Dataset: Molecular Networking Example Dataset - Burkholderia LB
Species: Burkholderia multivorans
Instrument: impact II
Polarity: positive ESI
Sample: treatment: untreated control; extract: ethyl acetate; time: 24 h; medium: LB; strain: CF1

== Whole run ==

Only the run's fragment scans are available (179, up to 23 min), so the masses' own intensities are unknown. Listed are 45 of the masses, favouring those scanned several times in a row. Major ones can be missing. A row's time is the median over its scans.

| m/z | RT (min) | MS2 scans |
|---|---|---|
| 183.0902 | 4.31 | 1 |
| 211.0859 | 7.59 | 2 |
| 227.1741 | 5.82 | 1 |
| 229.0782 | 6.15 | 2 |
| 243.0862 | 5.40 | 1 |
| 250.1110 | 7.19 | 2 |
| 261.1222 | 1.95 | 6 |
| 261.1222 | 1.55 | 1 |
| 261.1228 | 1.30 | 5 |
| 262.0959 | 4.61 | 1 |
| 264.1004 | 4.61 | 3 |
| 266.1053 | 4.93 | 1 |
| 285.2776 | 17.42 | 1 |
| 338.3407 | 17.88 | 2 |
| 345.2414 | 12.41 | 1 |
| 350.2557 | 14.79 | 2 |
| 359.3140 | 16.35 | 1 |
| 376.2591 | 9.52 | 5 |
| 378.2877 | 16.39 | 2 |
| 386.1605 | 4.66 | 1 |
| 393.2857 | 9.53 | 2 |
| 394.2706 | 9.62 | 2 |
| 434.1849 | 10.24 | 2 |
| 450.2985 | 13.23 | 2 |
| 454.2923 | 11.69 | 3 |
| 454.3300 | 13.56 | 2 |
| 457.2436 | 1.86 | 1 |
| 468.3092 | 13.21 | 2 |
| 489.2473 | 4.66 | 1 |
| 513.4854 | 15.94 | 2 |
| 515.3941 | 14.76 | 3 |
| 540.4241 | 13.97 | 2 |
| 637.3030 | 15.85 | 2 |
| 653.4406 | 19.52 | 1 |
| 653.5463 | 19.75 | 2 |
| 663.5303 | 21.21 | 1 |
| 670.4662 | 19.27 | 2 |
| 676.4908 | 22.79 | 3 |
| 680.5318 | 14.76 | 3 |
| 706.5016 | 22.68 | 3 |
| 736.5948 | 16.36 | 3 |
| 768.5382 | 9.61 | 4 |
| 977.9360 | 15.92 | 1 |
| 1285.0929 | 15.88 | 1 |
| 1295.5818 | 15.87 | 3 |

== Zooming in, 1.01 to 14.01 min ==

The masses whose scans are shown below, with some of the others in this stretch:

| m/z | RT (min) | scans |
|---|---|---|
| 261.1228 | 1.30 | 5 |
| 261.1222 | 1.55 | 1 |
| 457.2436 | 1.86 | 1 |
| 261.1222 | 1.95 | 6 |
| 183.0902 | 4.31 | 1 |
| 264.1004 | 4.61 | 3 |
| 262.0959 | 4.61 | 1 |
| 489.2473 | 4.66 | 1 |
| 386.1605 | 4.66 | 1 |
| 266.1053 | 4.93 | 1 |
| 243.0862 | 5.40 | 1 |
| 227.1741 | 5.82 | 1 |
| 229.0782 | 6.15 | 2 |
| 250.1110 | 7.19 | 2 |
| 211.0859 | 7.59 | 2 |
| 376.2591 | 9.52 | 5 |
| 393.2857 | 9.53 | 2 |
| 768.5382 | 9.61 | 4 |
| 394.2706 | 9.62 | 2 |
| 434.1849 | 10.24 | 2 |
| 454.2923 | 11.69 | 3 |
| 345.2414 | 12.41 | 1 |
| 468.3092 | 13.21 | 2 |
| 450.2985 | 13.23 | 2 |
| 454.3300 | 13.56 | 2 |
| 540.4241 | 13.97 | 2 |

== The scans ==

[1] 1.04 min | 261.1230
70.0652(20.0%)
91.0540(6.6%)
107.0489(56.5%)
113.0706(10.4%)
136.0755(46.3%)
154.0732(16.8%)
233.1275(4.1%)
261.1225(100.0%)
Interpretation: C14H16N2O3, [M+H]+: cyclo(tyrosyl-prolyl) or an isomer (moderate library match). O=C1C(Cc2ccc(O)cc2)N=C(O)C2CCCN12.
Peaks: 261.1225 = C14H17N2O3+ precursor; 233.1275 = C13H17N2O2+ loss of CO; 136.0755 = C8H10NO+; 113.0706 = C5H9N2O+; 107.0489 = C7H7O+; 91.0540 = C7H7+; 70.0652 = C4H8N+

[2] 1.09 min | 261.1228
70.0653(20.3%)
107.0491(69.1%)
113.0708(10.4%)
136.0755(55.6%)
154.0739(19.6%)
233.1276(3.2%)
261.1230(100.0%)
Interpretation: Tentative: cyclo(tyrosyl-prolyl) (C14H16N2O3, [M+H]+), O=C1C(Cc2ccc(O)cc2)N=C(O)C2CCCN12, or a close isomer.
Peaks: 261.1230 = C14H17N2O3+ precursor; 233.1276 = C13H17N2O2+ loss of CO; 136.0755 = C8H10NO+; 113.0708 = C5H9N2O+; 107.0491 = C7H7O+; 70.0653 = C4H8N+

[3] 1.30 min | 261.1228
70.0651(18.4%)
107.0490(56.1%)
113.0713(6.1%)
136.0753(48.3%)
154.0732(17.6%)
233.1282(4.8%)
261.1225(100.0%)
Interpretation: Level 2: cyclo(tyrosyl-prolyl) | C14H16N2O3 | [M+H]+ | O=C1C(Cc2ccc(O)cc2)N=C(O)C2CCCN12.
Peaks: 261.1225 = C14H17N2O3+ precursor; 233.1282 = C13H17N2O2+ loss of CO; 136.0753 = C8H10NO+ tyrosine immonium; 113.0713 = C5H9N2O+; 107.0490 = C7H7O+ hydroxybenzyl; 70.0651 = C4H8N+ pyrrolinium (proline/pyrrolidine immonium)

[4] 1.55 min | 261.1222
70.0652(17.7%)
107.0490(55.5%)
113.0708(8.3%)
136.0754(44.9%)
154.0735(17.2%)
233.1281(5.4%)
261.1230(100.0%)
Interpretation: Formula C14H16N2O3, ion [M+H]+. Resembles cyclo(tyrosyl-prolyl) (O=C1C(Cc2ccc(O)cc2)N=C(O)C2CCCN12) but not peak for peak; possibly an isomer.
Peaks: 261.1230 = C14H17N2O3+ precursor; 233.1281 = C13H17N2O2+ loss of CO; 136.0754 = C8H10NO+; 113.0708 = C5H9N2O+; 107.0490 = C7H7O+; 70.0652 = C4H8N+

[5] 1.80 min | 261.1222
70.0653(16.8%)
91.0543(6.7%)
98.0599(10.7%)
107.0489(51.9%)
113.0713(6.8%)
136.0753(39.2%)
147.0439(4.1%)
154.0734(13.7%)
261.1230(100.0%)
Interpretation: cyclo(tyrosyl-prolyl), C14H16N2O3, [M+H]+, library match (level 2). SMILES O=C1C(Cc2ccc(O)cc2)N=C(O)C2CCCN12.
Peaks: 261.1230 = C14H17N2O3+ precursor; 147.0439 = C9H7O2+; 136.0753 = C8H10NO+ tyrosine immonium; 113.0713 = C5H9N2O+; 107.0489 = C7H7O+ hydroxybenzyl; 98.0599 = C5H8NO+; 70.0653 = C4H8N+ pyrrolinium (proline/pyrrolidine immonium)

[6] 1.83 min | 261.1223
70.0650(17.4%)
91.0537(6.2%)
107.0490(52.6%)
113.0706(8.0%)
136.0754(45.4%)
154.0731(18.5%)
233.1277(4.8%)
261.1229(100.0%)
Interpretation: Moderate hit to cyclo(tyrosyl-prolyl), O=C1C(Cc2ccc(O)cc2)N=C(O)C2CCCN12; C14H16N2O3 as [M+H]+. The formula is firmer than the structure.
Peaks: 261.1229 = C14H17N2O3+ precursor; 233.1277 = C13H17N2O2+ loss of CO; 136.0754 = C8H10NO+; 113.0706 = C5H9N2O+; 107.0490 = C7H7O+; 91.0537 = C7H7+; 70.0650 = C4H8N+

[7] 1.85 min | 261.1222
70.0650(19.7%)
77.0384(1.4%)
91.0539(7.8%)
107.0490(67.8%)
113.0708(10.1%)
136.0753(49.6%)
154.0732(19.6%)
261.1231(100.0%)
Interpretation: [M+H]+ of C14H16N2O3. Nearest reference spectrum cyclo(tyrosyl-prolyl), C1(Cc2ccc(O)cc2)N=C(O)C2CCCN2C1=O; the fit is partial, so an isomer is as likely.
Peaks: 261.1231 = C14H17N2O3+ precursor; 136.0753 = C8H10NO+; 113.0708 = C5H9N2O+; 107.0490 = C7H7O+; 91.0539 = C7H7+; 70.0650 = C4H8N+

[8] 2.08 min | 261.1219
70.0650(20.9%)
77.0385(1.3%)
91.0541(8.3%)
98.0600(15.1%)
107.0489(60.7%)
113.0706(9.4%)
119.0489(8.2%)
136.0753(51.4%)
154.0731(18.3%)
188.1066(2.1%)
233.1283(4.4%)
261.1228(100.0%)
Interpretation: C14H16N2O3, seen as [M+H]+. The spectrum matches cyclo(tyrosyl-prolyl), O=C1C(Cc2ccc(O)cc2)N=C(O)C2CCCN12 (MSI level 2).
Peaks: 261.1228 = C14H17N2O3+ precursor; 233.1283 = C13H17N2O2+ loss of CO; 188.1066 = C12H14NO+ loss of C2H3NO2; 136.0753 = C8H10NO+ tyrosine immonium; 119.0489 = C8H7O+; 113.0706 = C5H9N2O+; 107.0489 = C7H7O+ hydroxybenzyl; 98.0600 = C5H8NO+; 91.0541 = C7H7+ benzyl/tropylium; 70.0650 = C4H8N+ pyrrolinium (proline/pyrrolidine immonium)

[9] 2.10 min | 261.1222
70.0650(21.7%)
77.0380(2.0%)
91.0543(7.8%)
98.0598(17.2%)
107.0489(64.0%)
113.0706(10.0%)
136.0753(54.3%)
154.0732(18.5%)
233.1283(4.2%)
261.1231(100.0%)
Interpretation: Neutral formula C14H16N2O3 ([M+H]+); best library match cyclo(tyrosyl-prolyl), SMILES O=C1C(Cc2ccc(O)cc2)N=C(O)C2CCCN12.
Peaks: 261.1231 = C14H17N2O3+ precursor; 233.1283 = C13H17N2O2+ loss of CO; 136.0753 = C8H10NO+ tyrosine immonium; 113.0706 = C5H9N2O+; 107.0489 = C7H7O+ hydroxybenzyl; 98.0598 = C5H8NO+; 70.0650 = C4H8N+ pyrrolinium (proline/pyrrolidine immonium)

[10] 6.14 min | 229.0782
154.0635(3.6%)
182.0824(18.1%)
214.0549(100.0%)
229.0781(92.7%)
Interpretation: Ion C13H13N2S+, likely [M+H]+ of C13H12N2S; structure open.
Ranked candidates for C13H12N2S [M+H]+: 10-methyl-3-phenothiazinamine, CN1c2ccccc2Sc2cc(N)ccc21: 18%; something else: 82%

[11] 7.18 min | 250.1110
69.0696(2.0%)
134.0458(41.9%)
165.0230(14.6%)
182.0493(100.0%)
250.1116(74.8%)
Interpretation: Ion C11H16N5S+, likely [M+H]+ of C11H15N5S; structure open. Class: Imidazopyrimidines.
Peaks: 250.1116 = C11H16N5S+ precursor; 182.0493 = C6H8N5S+ loss of C5H8; 165.0230 = C6H5N4S+ loss of C5H11N; 134.0458 = C5H4N5+
Ranked candidates for C11H15N5S [M+H]+: N-(3-methylbut-2-enyl)-2-methylsulfanyl-7H-purin-6-amine, CSc1nc(NCC=C(C)C)c2[nH]cnc2n1: 34%; something else: 66%

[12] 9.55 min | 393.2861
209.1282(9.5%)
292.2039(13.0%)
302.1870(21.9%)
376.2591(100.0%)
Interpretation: Tentatively CC(C)(C)C(=O)Nc1cc(NC(=O)C(C)(C)C)cc(NC(=O)C(C)(C)C)c1 (C21H33N3O3, [M+NH4]+).
Peaks: 376.2591 = C21H34N3O3+ loss of NH3; 292.2039 = C16H26N3O2+; 209.1282 = C11H17N2O2+
Ranked candidates for C21H33N3O3 [M+NH4]+: CC(C)(C)C(=O)Nc1cc(NC(=O)C(C)(C)C)cc(NC(=O)C(C)(C)C)c1: 65%; N-[3,5-bis(2-methylbutanoylamino)phenyl]-2-methylbutanamide, CCC(C)C(=O)Nc1cc(NC(=O)C(C)CC)cc(NC(=O)C(C)CC)c1: 5%; something else: 30%

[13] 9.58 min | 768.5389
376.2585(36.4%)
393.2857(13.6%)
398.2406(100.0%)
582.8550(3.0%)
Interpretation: Ion formula probably C42H70N7O6+. Another ion of the same compound would help confirm this.

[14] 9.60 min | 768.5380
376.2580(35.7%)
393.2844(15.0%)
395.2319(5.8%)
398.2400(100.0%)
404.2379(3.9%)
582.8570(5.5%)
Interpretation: Ion formula probably C42H70N7O6+. Another ion of the same compound would help confirm this.

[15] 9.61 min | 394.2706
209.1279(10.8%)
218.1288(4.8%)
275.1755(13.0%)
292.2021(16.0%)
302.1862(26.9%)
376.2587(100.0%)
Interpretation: Ion C21H36N3O4+, likely [M+H]+ of C21H35N3O4; structure open.
Peaks: 376.2587 = C21H34N3O3+ loss of H2O; 292.2021 = C16H26N3O2+; 275.1755 = C16H23N2O2+; 218.1288 = C12H16N3O+; 209.1279 = C11H17N2O2+
Ranked candidates for C21H35N3O4 [M+H]+: CC(C)(C)C(=O)NCC1OC(Cc2cc(CN3CCCCC3)on2)CCC1O (in silico): 10%; something else: 90%

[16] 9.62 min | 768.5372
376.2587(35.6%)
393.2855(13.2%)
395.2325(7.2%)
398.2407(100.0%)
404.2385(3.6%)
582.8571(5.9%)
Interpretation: Ion formula probably C42H70N7O6+. Another ion of the same compound would help confirm this.

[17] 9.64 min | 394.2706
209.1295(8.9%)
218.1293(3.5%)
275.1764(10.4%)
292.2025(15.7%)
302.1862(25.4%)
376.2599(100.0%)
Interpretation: Ion C21H36N3O4+, likely [M+H]+ of C21H35N3O4; structure open.
Peaks: 376.2599 = C21H34N3O3+ loss of H2O; 292.2025 = C16H26N3O2+; 275.1764 = C16H23N2O2+; 209.1295 = C11H17N2O2+
Ranked candidates for C21H35N3O4 [M+H]+: CC(C)(C)C(=O)NCC1OC(Cc2cc(CN3CCCCC3)on2)CCC1O (in silico): 10%; something else: 90%

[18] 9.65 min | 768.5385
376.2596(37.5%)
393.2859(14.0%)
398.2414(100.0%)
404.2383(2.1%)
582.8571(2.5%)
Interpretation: Ion formula probably C42H70N7O6+. Another ion of the same compound would help confirm this.

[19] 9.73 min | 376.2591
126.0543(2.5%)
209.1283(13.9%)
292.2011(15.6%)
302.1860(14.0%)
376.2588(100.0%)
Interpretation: Elutes with scan 12, and the two masses fit one molecule, C21H33N3O3, as [M+NH4]+ there and [M+H]+ here. The ion is then C21H34N3O3+.
Peaks: 376.2588 = C21H34N3O3+ precursor; 302.1860 = C17H24N3O2+ loss of C4H10O; 292.2011 = C16H26N3O2+ loss of C5H8O; 209.1283 = C11H17N2O2+; 126.0543 = C6H8NO2+
Ranked candidates for C21H33N3O3 [M+H]+: CC(C)(C)C(=O)Nc1cc(NC(=O)C(C)(C)C)cc(NC(=O)C(C)(C)C)c1: 45%; N-[3,5-bis(2-methylbutanoylamino)phenyl]-2-methylbutanamide, CCC(C)C(=O)Nc1cc(NC(=O)C(C)CC)cc(NC(=O)C(C)CC)c1: 7%; CC(C)(C)C(=O)Nc1ccc(NC(=O)C(C)(C)C)c(NC(=O)C(C)(C)C)c1: 4%; N-[3,5-bis(3-methylbutanoylamino)phenyl]-3-methylbutanamide, CC(C)CC(=O)Nc1cc(NC(=O)CC(C)C)cc(NC(=O)CC(C)C)c1: 4%; something else: 40%

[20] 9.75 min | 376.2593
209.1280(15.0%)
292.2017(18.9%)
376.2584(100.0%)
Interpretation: This mass peaks at the same time as that of scan 12, and together they fit one molecule, C21H33N3O3, as [M+NH4]+ there and [M+H]+ here. Tentatively CC(C)(C)C(=O)Nc1cc(NC(=O)C(C)(C)C)cc(NC(=O)C(C)(C)C)c1 (C21H33N3O3, [M+H]+).
Peaks: 376.2584 = C21H34N3O3+ precursor; 292.2017 = C16H26N3O2+ loss of C5H8O; 209.1280 = C11H17N2O2+
Ranked candidates for C21H33N3O3 [M+H]+: CC(C)(C)C(=O)Nc1cc(NC(=O)C(C)(C)C)cc(NC(=O)C(C)(C)C)c1: 53%; N-[3,5-bis(3-methylbutanoylamino)phenyl]-3-methylbutanamide, CC(C)CC(=O)Nc1cc(NC(=O)CC(C)C)cc(NC(=O)CC(C)C)c1: 12%; something else: 35%

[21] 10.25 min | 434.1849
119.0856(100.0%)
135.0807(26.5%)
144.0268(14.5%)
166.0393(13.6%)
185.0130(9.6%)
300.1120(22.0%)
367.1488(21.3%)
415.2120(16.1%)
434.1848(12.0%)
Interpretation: Low-mass fragments fit 119.0856 C9H11+. No formula scored well. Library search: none.

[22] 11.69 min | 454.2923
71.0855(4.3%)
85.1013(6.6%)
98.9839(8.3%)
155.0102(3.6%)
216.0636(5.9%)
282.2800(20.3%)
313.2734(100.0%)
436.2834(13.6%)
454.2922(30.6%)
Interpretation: Fragments are those of a lysophosphatidylethanolamine. Mass fits LPE 16:0, C21H44NO7P, as [M+H]+.
Peaks: 454.2922 = C21H45NO7P+ precursor; 436.2834 = C21H43NO6P+ loss of H2O; 313.2734 = C19H37O3+; 282.2800 = C18H36NO+; 98.9839 = H4O4P+; 85.1013 = C6H13+; 71.0855 = C5H11+

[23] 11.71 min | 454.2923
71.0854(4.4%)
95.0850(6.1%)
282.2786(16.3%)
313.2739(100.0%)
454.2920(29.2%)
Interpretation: A weak lead: LPE 16:0, C21H44NO7P, [M+H]+.
Peaks: 454.2920 = C21H45NO7P+ precursor; 313.2739 = C19H37O3+; 282.2786 = C18H36NO+; 95.0850 = C7H11+; 71.0854 = C5H11+

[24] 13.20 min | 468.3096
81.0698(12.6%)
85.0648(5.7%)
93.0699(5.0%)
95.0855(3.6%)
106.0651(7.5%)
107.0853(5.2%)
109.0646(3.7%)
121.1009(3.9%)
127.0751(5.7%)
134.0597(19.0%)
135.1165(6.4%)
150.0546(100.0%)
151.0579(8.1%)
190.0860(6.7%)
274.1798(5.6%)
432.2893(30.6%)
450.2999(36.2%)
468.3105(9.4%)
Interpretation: Ion C29H42NO4+, likely [M+H]+ of C29H41NO4; structure open.
Peaks: 468.3105 = C29H42NO4+ precursor; 450.2999 = C29H40NO3+ loss of H2O; 432.2893 = C29H38NO2+ loss of 2 H2O; 274.1798 = C17H24NO2+; 190.0860 = C11H12NO2+; 150.0546 = C8H8NO2+; 135.1165 = C10H15+; 134.0597 = C8H8NO+; 127.0751 = C7H11O2+; 107.0853 = C8H11+; 106.0651 = C7H8N+; 93.0699 = C7H9+; 85.0648 = C5H9O+; 81.0698 = C6H9+
Ranked candidates for C29H41NO4 [M+H]+: Xanthomonic acid, CC(=CCCC(C)=CCc1cc(C(=O)O)ccc1N)CCC=C(C)CCC=C(C)CCC(=O)O: 48%; something else: 52%

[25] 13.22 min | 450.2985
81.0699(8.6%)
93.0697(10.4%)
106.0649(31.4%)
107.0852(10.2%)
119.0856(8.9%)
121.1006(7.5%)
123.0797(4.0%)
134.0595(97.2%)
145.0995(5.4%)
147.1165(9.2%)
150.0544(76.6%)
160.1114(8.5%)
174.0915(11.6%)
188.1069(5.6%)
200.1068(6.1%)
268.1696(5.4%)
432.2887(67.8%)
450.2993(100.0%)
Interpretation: Appears at about the same time as scan 24, and together they fit one molecule, C29H41NO4, as [M+H]+ there and [M+H-H2O]+ here. So this ion is probably C29H40NO3+.
Peaks: 450.2993 = C29H40NO3+ precursor; 432.2887 = C29H38NO2+ loss of H2O; 268.1696 = C18H22NO+; 200.1068 = C13H14NO+; 188.1069 = C12H14NO+; 174.0915 = C11H12NO+; 160.1114 = C11H14N+; 150.0544 = C8H8NO2+; 147.1165 = C11H15+; 145.0995 = C11H13+; 134.0595 = C8H8NO+; 123.0797 = C8H11O+; 121.1006 = C9H13+; 119.0856 = C9H11+; 107.0852 = C8H11+; 106.0649 = C7H8N+; 93.0697 = C7H9+; 81.0699 = C6H9+

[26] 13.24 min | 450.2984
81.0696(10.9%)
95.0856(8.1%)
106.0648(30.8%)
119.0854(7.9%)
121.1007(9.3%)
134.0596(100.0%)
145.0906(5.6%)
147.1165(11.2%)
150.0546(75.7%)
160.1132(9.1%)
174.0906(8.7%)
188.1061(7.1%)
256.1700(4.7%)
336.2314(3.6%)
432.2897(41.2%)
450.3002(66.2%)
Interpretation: Appears at about the same time as scan 24, and together they fit one molecule, C29H41NO4, as [M+H]+ there and [M+H-H2O]+ here. So this ion is probably C29H40NO3+.
Peaks: 450.3002 = C29H40NO3+ precursor; 432.2897 = C29H38NO2+ loss of H2O; 256.1700 = C17H22NO+; 188.1061 = C12H14NO+; 174.0906 = C11H12NO+; 160.1132 = C11H14N+; 150.0546 = C8H8NO2+; 147.1165 = C11H15+; 134.0596 = C8H8NO+; 121.1007 = C9H13+; 119.0854 = C9H11+; 106.0648 = C7H8N+; 95.0856 = C7H11+; 81.0696 = C6H9+

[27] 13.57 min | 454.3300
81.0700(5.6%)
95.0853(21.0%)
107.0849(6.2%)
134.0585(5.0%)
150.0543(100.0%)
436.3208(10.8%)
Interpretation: Ion C29H44NO3+, likely [M+H]+ of C29H43NO3; structure open.
Peaks: 436.3208 = C29H42NO2+ loss of H2O; 150.0543 = C8H8NO2+; 134.0585 = C8H8NO+; 107.0849 = C8H11+; 95.0853 = C7H11+; 81.0700 = C6H9+

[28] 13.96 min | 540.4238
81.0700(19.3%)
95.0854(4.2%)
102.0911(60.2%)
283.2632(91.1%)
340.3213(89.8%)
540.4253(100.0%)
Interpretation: Ion formula probably C31H58NO6+.
Peaks: 540.4253 = C31H58NO6+ precursor; 340.3213 = C21H42NO2+; 283.2632 = C18H35O2+; 102.0911 = C5H12NO+; 95.0854 = C7H11+; 81.0700 = C6H9+
Ranked candidates: COC1CC2C(=O)OCC3C(CCC4(C)C(C(C)C(OC)C(OC)C(C)C(C)C)CCC34)C2(C)CC1O as [M+NH4]+: 7%; CC12CCC3C(CCC4CC(OCOCC(N)CCCOCO)CCC43C)C1CCC2CCCCOCO as [M+H]+: 4%; something else: 89%

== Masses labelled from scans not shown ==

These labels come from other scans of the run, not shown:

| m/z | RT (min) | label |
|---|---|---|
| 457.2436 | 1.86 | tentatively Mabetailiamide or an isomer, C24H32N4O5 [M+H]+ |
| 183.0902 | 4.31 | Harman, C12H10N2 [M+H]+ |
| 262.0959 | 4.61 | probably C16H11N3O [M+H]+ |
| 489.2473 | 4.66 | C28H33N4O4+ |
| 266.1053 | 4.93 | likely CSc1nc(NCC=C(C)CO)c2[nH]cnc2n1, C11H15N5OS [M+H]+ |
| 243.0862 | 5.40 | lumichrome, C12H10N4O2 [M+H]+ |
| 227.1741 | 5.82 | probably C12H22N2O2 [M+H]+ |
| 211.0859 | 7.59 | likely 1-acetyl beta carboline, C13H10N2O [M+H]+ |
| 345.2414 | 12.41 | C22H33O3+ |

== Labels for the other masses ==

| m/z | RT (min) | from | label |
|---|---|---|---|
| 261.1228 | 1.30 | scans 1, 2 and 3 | putatively cyclo(tyrosyl-prolyl), C14H16N2O3 [M+H]+ |
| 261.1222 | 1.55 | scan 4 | tentatively cyclo(tyrosyl-prolyl) or an isomer, C14H16N2O3 [M+H]+ |
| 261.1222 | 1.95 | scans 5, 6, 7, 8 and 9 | putatively cyclo(tyrosyl-prolyl), C14H16N2O3 [M+H]+ |
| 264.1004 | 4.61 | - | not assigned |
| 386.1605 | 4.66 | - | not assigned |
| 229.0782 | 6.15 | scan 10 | probably C13H12N2S [M+H]+ |
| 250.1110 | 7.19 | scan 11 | probably C11H15N5S [M+H]+ |
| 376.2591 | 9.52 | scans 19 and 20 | tentatively CC(C)(C)C(=O)Nc1cc(NC(=O)C(C)(C)C)cc(NC(=O)C(C)(C)C)c1, C21H33N3O3 [M+H]+, usually a lab contaminant |
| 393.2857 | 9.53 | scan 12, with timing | probably [M+NH4]+ of the molecule that gives 376.2591 (C21H33N3O3), usually a lab contaminant |
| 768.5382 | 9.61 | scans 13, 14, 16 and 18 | tentatively C42H70N7O6+ |
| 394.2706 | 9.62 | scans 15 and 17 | probably C21H35N3O4 [M+H]+ |
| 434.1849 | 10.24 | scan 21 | not assigned |
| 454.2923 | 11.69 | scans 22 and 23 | LPE 16:0, C21H44NO7P [M+H]+ |
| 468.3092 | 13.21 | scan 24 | probably C29H41NO4 [M+H]+ |
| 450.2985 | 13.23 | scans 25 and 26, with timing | probably [M+H-H2O]+ of the molecule that gives 468.3092 (C29H41NO4) |
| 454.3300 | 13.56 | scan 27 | probably C29H43NO3 [M+H]+ |
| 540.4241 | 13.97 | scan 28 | tentatively C31H58NO6+ |

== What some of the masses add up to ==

- At 9.52 min, 2 masses probably come from one molecule, tentatively CC(C)(C)C(=O)Nc1cc(NC(=O)C(C)(C)C)cc(NC(=O)C(C)(C)C)c1 (C21H33N3O3), usually a lab contaminant: 376.2591 [M+H]+ and 393.2857 [M+NH4]+.
- At 13.21 min, 2 masses probably come from one molecule, C29H41NO4: 468.3092 [M+H]+ and 450.2985 [M+H-H2O]+.